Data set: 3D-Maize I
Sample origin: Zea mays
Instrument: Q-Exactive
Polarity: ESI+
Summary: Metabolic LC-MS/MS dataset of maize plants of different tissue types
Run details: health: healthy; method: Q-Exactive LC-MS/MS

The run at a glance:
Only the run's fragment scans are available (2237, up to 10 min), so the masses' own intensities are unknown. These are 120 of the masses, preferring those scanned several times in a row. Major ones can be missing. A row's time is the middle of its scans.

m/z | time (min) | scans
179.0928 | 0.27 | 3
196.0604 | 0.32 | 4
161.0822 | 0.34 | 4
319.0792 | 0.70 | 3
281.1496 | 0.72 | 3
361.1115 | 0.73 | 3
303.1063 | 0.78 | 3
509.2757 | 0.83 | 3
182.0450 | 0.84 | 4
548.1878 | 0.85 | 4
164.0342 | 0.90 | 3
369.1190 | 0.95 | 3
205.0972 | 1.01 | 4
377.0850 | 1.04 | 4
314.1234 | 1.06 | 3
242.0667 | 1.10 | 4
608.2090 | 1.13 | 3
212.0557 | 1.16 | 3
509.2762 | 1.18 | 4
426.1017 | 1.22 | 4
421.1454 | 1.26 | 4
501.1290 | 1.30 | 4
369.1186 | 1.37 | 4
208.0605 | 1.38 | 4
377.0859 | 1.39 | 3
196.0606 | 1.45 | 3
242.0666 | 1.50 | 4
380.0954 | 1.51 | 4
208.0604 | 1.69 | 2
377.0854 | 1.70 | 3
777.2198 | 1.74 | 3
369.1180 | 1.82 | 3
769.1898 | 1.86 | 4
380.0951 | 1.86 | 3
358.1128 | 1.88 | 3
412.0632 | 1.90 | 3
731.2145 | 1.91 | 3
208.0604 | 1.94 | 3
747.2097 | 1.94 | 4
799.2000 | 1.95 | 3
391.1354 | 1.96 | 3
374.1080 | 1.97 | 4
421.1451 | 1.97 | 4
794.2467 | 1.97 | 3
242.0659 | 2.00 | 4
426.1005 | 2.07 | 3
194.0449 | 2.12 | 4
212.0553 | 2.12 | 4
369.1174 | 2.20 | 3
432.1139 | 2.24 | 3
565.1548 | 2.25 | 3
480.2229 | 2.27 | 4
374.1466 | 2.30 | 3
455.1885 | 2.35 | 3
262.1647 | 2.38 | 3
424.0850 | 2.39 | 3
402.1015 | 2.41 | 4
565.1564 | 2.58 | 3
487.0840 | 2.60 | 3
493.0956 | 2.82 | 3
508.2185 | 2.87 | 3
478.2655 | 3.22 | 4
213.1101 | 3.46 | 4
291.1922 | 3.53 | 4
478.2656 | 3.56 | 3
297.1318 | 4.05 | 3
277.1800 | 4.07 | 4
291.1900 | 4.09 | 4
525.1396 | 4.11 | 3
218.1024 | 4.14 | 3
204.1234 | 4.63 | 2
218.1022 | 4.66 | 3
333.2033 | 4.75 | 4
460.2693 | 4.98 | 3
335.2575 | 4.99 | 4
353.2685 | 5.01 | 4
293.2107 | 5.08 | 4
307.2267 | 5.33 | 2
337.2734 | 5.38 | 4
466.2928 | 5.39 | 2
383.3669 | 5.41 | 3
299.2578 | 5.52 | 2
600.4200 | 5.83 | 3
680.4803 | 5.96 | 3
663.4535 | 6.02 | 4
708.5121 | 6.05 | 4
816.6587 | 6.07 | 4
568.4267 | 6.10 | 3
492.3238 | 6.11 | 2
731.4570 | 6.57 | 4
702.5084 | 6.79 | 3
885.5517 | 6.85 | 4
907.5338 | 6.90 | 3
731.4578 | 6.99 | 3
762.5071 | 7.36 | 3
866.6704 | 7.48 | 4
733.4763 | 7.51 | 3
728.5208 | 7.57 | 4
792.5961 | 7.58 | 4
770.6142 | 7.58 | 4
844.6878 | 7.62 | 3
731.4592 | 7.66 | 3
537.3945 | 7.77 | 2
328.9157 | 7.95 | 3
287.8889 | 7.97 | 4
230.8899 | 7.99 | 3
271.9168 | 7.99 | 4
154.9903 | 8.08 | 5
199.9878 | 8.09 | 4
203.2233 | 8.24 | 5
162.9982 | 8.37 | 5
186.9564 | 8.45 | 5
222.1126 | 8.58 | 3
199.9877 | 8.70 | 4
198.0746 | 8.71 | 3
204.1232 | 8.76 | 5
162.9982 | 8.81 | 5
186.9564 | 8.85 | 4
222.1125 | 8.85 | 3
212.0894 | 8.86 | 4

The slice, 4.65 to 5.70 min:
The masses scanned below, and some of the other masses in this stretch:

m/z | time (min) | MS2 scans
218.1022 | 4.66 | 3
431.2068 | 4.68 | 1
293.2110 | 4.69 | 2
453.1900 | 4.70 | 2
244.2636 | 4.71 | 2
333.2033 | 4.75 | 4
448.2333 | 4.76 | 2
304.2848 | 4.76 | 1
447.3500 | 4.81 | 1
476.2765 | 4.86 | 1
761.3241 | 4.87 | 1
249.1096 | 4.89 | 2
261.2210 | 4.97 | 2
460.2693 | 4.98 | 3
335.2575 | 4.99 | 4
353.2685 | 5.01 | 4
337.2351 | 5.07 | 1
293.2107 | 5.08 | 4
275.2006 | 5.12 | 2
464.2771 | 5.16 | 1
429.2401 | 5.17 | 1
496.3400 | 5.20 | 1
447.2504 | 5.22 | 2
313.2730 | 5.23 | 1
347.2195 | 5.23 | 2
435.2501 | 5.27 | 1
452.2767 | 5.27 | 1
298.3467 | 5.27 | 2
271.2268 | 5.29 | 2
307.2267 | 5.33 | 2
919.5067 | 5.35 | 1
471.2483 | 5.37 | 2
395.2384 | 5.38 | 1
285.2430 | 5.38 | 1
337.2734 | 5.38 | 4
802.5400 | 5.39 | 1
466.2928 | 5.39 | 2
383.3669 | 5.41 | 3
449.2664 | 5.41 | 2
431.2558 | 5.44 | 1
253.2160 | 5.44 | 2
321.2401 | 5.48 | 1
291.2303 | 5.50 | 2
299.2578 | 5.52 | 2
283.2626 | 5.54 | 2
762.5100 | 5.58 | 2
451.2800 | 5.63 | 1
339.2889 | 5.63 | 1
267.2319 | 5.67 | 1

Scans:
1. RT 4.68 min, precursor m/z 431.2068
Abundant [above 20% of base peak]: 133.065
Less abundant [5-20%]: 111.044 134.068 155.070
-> Likely formula C24H30O7 ([M+H]+, ion C24H31O7+). Class: Benzene and substituted derivatives.
Peak formulas, by exact mass: 111.044 C6H7O2+; 133.065 C9H9O+; 155.070 C8H11O3+

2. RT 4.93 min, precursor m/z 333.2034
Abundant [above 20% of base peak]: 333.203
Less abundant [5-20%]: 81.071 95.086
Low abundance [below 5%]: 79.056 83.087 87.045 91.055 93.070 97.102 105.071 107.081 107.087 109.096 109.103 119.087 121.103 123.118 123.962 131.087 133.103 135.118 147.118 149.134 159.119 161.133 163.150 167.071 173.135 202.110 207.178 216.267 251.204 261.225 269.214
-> Likely formula C18H30O4 ([M+Na]+, ion C18H30NaO4+). This ion alone may not settle the call.
Peak formulas, by exact mass: 81.071 C6H9+; 87.045 C4H7O2+; 91.055 C7H7+; 93.070 C7H9+; 95.086 C7H11+; 105.071 C8H9+; 147.118 C11H15+; 161.133 C12H17+; 167.071 C9H11O3+; 333.203 C18H30NaO4+ precursor

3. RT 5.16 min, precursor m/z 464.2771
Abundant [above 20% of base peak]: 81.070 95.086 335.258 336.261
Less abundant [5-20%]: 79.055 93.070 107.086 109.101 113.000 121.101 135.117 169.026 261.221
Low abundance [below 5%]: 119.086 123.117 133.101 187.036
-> Likely formula C22H39O7P ([M+NH4]+, ion C22H43NO7P+). Class: Glycerophospholipids.
Possible structures for C22H39O7P [M+NH4]+ (probability): CCC=CCC=CCC=CCCCCCCCC(=O)OCC(O)COP(=O)(O)OC (in silico), p=0.16; CCC=CCC=CCC=CCCCCCCCC(=O)OC(CO)COP(=O)(O)OC (in silico), p=0.03; something else, p=0.81
Peak formulas, by exact mass: 79.055 C6H7+; 81.070 C6H9+; 93.070 C7H9+; 95.086 C7H11+; 107.086 C8H11+; 109.101 C8H13+; 113.000 CH6O4P+; 119.086 C9H11+; 121.101 C9H13+; 123.117 C9H15+; 133.101 C10H13+; 135.117 C10H15+; 169.026 C4H10O5P+; 187.036 C4H12O6P+; 261.221 C18H29O+; 335.258 C21H35O3+

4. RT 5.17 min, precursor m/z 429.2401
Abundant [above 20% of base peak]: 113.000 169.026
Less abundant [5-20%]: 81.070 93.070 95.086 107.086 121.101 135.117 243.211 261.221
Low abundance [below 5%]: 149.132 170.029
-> Comes out with scan 3, and the two masses fit one molecule, C22H39O7P, as [M+NH4]+ there and [M+H-H2O]+ here. So this ion is probably C22H38O6P+.
Peak formulas, by exact mass: 81.070 C6H9+; 93.070 C7H9+; 95.086 C7H11+; 107.086 C8H11+; 113.000 CH6O4P+; 121.101 C9H13+; 135.117 C10H15+; 149.132 C11H17+; 169.026 C4H10O5P+; 243.211 C18H27+; 261.221 C18H29O+

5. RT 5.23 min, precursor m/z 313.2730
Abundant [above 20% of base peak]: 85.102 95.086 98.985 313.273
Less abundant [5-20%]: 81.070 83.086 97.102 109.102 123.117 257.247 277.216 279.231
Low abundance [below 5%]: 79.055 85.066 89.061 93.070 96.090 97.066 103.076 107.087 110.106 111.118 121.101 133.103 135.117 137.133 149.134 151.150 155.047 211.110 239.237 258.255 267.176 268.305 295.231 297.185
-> Composition C19H37O3+; not identified further. Possibly formed in the source.
Peak formulas, by exact mass: 81.070 C6H9+; 83.086 C6H11+; 85.102 C6H13+; 93.070 C7H9+; 95.086 C7H11+; 97.102 C7H13+; 103.076 C5H11O2+; 109.102 C8H13+; 121.101 C9H13+; 123.117 C9H15+; 135.117 C10H15+; 137.133 C10H17+; 239.237 C16H31O+ (C3H6O2 lost); 257.247 C16H33O2+ (C3H4O lost); 279.231 C18H31O2+; 313.273 C19H37O3+ precursor

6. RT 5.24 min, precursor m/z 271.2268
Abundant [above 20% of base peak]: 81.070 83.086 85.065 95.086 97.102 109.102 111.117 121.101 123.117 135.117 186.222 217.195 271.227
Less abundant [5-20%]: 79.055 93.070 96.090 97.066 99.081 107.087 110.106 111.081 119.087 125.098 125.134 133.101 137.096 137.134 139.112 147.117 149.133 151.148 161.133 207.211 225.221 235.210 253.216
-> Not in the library, but it fragments like 8-hydroxy-8-(3-octyloxiran-2-yl)octanoic acid (CCCCCCCCC1OC1C(O)CCCCCCC(=O)O) offset by -44.0262 = -C2H4O. Ion C16H31O3+, neutral C16H30O3. The scaffold is a hypothesis.
Peak formulas, by exact mass: 79.055 C6H7+; 81.070 C6H9+; 83.086 C6H11+; 85.065 C5H9O+; 93.070 C7H9+; 95.086 C7H11+; 97.102 C7H13+; 109.102 C8H13+; 111.081 C7H11O+; 111.117 C8H15+; 121.101 C9H13+; 123.117 C9H15+; 135.117 C10H15+; 137.096 C9H13O+; 147.117 C11H15+; 149.133 C11H17+; 207.211 C15H27+ (CH2O2 + H2O lost); 217.195 C16H25+ (3 H2O lost); 271.227 C16H31O3+ precursor

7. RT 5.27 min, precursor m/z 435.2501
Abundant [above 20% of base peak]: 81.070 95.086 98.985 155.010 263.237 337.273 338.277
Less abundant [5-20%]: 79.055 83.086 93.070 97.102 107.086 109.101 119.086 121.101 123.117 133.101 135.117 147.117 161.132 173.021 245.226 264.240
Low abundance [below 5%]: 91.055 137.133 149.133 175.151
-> Tentatively the lipid LPA 18:2 (C21H39O7P, [M+H]+).
Peak formulas, by exact mass: 79.055 C6H7+; 81.070 C6H9+; 83.086 C6H11+; 91.055 C7H7+; 93.070 C7H9+; 95.086 C7H11+; 97.102 C7H13+; 98.985 H4O4P+; 107.086 C8H11+; 109.101 C8H13+; 119.086 C9H11+; 121.101 C9H13+; 123.117 C9H15+; 133.101 C10H13+; 135.117 C10H15+; 137.133 C10H17+; 147.117 C11H15+; 149.133 C11H17+; 155.010 C3H8O5P+; 161.132 C12H17+; 173.021 C3H10O6P+; 245.226 C18H29+; 263.237 C18H31O+; 337.273 C21H37O3+ (H3PO4 lost)

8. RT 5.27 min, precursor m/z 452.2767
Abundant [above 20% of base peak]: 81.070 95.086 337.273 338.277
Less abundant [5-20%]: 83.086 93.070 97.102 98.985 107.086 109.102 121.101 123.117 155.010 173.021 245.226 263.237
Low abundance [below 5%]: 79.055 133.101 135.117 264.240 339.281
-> Appears at about the same time as scan 7, and the two masses fit one molecule, C21H39O7P, as [M+H]+ there and [M+NH4]+ here. That would make the ion C21H43NO7P+.
Peak formulas, by exact mass: 79.055 C6H7+; 81.070 C6H9+; 83.086 C6H11+; 93.070 C7H9+; 95.086 C7H11+; 97.102 C7H13+; 98.985 H4O4P+; 107.086 C8H11+; 109.102 C8H13+; 121.101 C9H13+; 123.117 C9H15+; 133.101 C10H13+; 135.117 C10H15+; 155.010 C3H8O5P+; 173.021 C3H10O6P+; 245.226 C18H29+; 263.237 C18H31O+

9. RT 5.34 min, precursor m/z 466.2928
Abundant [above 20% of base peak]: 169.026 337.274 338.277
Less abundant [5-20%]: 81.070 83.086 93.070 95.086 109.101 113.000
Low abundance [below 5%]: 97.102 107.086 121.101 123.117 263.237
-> Tentatively CCCCCC=CCC=CCCCCCCCC(=O)OCC(O)COP(=O)(O)OC or a related isomer (C22H41O7P, [M+NH4]+). Class: Glycerophospholipids.
Peak formulas, by exact mass: 81.070 C6H9+; 83.086 C6H11+; 93.070 C7H9+; 95.086 C7H11+; 97.102 C7H13+; 107.086 C8H11+; 109.101 C8H13+; 113.000 CH6O4P+; 121.101 C9H13+; 123.117 C9H15+; 169.026 C4H10O5P+; 263.237 C18H31O+; 337.274 C21H37O3+

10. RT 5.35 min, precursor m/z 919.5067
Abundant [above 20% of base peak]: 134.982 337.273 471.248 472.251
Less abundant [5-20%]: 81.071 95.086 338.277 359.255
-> Appears at about the same time as scan 9, and the two masses fit one molecule, C22H41O7P, as [M+NH4]+ there and [2M+Na]+ here. So this ion is probably C44H82NaO14P2+.
Peak formulas, by exact mass: 81.071 C6H9+; 95.086 C7H11+; 134.982 CH5NaO4P+; 359.255 C21H36NaO3+

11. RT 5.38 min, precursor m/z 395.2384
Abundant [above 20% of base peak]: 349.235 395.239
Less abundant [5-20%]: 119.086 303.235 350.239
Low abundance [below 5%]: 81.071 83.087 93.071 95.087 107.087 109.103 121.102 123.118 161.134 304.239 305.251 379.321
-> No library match. No formula scored well. Precursor loses CH2O2 to 349.235. By mass alone: 119.086 C9H11+.

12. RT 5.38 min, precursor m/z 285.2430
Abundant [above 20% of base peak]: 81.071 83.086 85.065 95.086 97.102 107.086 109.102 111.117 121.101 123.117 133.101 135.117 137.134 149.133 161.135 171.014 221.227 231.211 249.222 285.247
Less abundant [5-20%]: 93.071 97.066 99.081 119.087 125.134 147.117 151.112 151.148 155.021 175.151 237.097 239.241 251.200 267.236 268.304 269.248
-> Composition C17H33O3+; not identified further.
Peak formulas, by exact mass: 81.071 C6H9+; 83.086 C6H11+; 85.065 C5H9O+; 93.071 C7H9+; 95.086 C7H11+; 97.102 C7H13+; 99.081 C6H11O+; 107.086 C8H11+; 109.102 C8H13+; 111.117 C8H15+; 121.101 C9H13+; 123.117 C9H15+; 133.101 C10H13+; 135.117 C10H15+; 147.117 C11H15+; 149.133 C11H17+; 151.112 C10H15O+; 151.148 C11H19+; 221.227 C16H29+ (CH2O2 + H2O lost); 231.211 C17H27+ (3 H2O lost); 249.222 C17H29O+ (2 H2O lost); 251.200 C16H27O2+

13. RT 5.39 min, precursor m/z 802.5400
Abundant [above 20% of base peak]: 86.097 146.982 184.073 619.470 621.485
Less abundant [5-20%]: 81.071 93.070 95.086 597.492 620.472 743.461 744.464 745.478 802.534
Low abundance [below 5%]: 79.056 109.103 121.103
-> Tentatively the lipid PC 36:5 (C44H78NO8P, [M+Na]+). This ion alone may not settle the call.
Peak formulas, by exact mass: 81.071 C6H9+; 86.097 C5H12N+; 93.070 C7H9+; 95.086 C7H11+; 146.982 C2H5NaO4P+; 743.461 C41H69NaO8P+ (C3H9N lost); 745.478 C41H71NaO8P+ (C3H7N lost); 802.534 C44H78NNaO8P+ precursor

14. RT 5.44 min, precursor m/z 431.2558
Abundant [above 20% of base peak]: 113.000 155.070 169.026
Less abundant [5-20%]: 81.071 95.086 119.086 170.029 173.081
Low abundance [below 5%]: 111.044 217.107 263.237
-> Composition C22H40O6P+; not identified further. This ion alone may not settle the call.
Peak formulas, by exact mass: 81.071 C6H9+; 95.086 C7H11+; 111.044 C6H7O2+; 113.000 CH6O4P+; 119.086 C9H11+; 155.070 C8H11O3+; 169.026 C4H10O5P+; 263.237 C18H31O+

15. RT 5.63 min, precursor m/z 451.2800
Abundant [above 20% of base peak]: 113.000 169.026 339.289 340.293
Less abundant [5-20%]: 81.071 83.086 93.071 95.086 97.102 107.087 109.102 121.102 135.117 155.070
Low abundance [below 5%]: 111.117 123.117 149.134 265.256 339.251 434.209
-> Tentatively CCCCCCCCC=CCCCCCCCC(=O)OCC(O)COP(=O)(O)OC or a related isomer (C22H43O7P, [M+H]+). Class: Glycerophospholipids.
Peak formulas, by exact mass: 81.071 C6H9+; 83.086 C6H11+; 93.071 C7H9+; 95.086 C7H11+; 97.102 C7H13+; 109.102 C8H13+; 111.117 C8H15+; 113.000 CH6O4P+; 121.102 C9H13+; 123.117 C9H15+; 135.117 C10H15+; 155.070 C8H11O3+; 169.026 C4H10O5P+; 339.289 C21H39O3+

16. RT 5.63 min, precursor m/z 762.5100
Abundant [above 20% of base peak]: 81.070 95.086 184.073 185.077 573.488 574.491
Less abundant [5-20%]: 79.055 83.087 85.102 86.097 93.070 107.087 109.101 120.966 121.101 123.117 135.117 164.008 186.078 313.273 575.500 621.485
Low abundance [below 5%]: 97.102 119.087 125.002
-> Level 4: C43H73NO8P+.
Peak formulas, by exact mass: 79.055 C6H7+; 81.070 C6H9+; 85.102 C6H13+; 86.097 C5H12N+; 93.070 C7H9+; 95.086 C7H11+; 97.102 C7H13+; 109.101 C8H13+; 121.101 C9H13+; 123.117 C9H15+; 135.117 C10H15+; 184.073 C5H15NO4P+; 313.273 C19H37O3+; 573.488 C37H65O4+

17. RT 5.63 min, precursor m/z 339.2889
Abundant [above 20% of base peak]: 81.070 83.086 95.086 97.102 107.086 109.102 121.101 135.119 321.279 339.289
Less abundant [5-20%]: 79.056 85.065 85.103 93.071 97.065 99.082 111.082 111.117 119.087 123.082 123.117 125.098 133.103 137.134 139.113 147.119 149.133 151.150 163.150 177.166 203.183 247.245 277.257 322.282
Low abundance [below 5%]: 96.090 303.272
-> Composition C21H39O3+; not identified further. Class: Glycerolipids.
Peak formulas, by exact mass: 81.070 C6H9+; 83.086 C6H11+; 85.065 C5H9O+; 95.086 C7H11+; 97.065 C6H9O+; 97.102 C7H13+; 107.086 C8H11+; 109.102 C8H13+; 111.117 C8H15+; 121.101 C9H13+; 123.117 C9H15+; 149.133 C11H17+; 321.279 C21H37O2+ (H2O lost); 339.289 C21H39O3+ precursor

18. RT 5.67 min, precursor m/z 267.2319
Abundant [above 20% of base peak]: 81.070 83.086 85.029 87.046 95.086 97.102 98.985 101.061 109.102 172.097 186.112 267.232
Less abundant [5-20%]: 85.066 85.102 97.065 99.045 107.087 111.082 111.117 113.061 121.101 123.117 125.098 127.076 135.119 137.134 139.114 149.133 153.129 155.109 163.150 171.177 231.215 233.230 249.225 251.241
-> Composition C17H31O2+; not identified further.
Peak formulas, by exact mass: 81.070 C6H9+; 83.086 C6H11+; 85.029 C4H5O2+; 85.102 C6H13+; 95.086 C7H11+; 97.065 C6H9O+; 97.102 C7H13+; 99.045 C5H7O2+; 109.102 C8H13+; 111.117 C8H15+; 121.101 C9H13+; 123.117 C9H15+; 127.076 C7H11O2+; 149.133 C11H17+; 267.232 C17H31O2+ precursor

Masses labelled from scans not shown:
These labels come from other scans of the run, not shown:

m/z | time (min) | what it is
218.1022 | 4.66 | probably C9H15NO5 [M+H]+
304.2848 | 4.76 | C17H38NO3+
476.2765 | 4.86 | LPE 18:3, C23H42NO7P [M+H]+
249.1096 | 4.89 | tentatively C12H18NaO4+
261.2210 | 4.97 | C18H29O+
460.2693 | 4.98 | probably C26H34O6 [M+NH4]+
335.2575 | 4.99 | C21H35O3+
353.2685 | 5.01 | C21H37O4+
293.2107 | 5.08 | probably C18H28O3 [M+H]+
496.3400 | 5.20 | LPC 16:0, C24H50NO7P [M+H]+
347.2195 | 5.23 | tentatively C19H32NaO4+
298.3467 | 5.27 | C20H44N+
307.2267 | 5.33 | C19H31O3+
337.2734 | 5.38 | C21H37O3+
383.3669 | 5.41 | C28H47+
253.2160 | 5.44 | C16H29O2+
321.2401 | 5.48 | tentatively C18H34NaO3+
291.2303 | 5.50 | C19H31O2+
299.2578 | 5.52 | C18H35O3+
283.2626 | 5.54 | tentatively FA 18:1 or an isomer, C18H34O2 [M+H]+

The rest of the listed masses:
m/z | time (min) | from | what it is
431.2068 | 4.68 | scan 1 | probably C24H30O7 [M+H]+
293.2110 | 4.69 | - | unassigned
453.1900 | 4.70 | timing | probably [M+Na]+ of the molecule that gives 431.2068 (C24H30O7)
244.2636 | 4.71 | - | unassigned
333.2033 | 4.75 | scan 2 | probably C18H30O4 [M+Na]+
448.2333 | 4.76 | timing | probably [M+NH4]+ of the molecule that gives 431.2068 (C24H30O7)
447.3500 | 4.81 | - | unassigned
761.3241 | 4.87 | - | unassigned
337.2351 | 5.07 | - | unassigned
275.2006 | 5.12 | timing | probably [M+H-H2O]+ of the molecule that gives 293.2107 (C18H28O3)
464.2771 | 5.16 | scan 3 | probably C22H39O7P [M+NH4]+
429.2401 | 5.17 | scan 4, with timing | probably [M+H-H2O]+ of the molecule that gives 464.2771 (C22H39O7P)
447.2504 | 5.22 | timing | probably [M+H]+ of the molecule that gives 464.2771 (C22H39O7P)
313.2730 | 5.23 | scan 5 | C19H37O3+
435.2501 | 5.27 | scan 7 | tentatively LPA 18:2, C21H39O7P [M+H]+
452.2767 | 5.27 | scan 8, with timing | probably [M+NH4]+ of the molecule that gives 435.2501 (tentatively LPA 18:2)
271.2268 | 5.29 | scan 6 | C16H31O3+
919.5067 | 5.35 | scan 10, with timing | probably [2M+Na]+ of the molecule that gives 466.2928 (tentatively CCCCCC=CCC=CCCCCCCCC(=O)OCC(O)COP(=O)(O)OC or an isomer)
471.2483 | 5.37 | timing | probably [M+Na]+ of the molecule that gives 466.2928 (tentatively CCCCCC=CCC=CCCCCCCCC(=O)OCC(O)COP(=O)(O)OC or an isomer)
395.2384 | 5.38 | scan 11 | unassigned
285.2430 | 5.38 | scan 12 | C17H33O3+
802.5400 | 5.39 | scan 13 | tentatively PC 36:5, C44H78NO8P [M+Na]+
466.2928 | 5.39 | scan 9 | tentatively CCCCCC=CCC=CCCCCCCCC(=O)OCC(O)COP(=O)(O)OC or an isomer, C22H41O7P [M+NH4]+
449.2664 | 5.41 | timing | probably [M+H]+ of the molecule that gives 466.2928 (tentatively CCCCCC=CCC=CCCCCCCCC(=O)OCC(O)COP(=O)(O)OC or an isomer)
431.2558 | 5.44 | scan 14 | probably C22H40O6P+
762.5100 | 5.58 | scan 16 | C43H73NO8P+
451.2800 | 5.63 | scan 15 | tentatively CCCCCCCCC=CCCCCCCCC(=O)OCC(O)COP(=O)(O)OC or an isomer, C22H43O7P [M+H]+
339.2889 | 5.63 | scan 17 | C21H39O3+
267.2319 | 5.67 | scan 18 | C17H31O2+

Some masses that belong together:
- At 4.68 min, 3 masses probably come from one molecule, C24H30O7: 431.2068 [M+H]+, 453.1900 [M+Na]+ and 448.2333 [M+NH4]+.
- At 5.08 min, 2 masses probably come from one molecule, C18H28O3: 293.2107 [M+H]+ and 275.2006 [M+H-H2O]+.
- At 5.16 min, 3 masses probably come from one molecule, C22H39O7P: 464.2771 [M+NH4]+, 447.2504 [M+H]+ and 429.2401 [M+H-H2O]+.
- At 5.27 min, 2 masses probably come from one molecule, tentatively LPA 18:2 (C21H39O7P): 435.2501 [M+H]+ and 452.2767 [M+NH4]+.
- At 5.39 min, 4 masses probably come from one molecule, tentatively CCCCCC=CCC=CCCCCCCCC(=O)OCC(O)COP(=O)(O)OC or an isomer (C22H41O7P): 466.2928 [M+NH4]+, 449.2664 [M+H]+, 471.2483 [M+Na]+ and 919.5067 [2M+Na]+.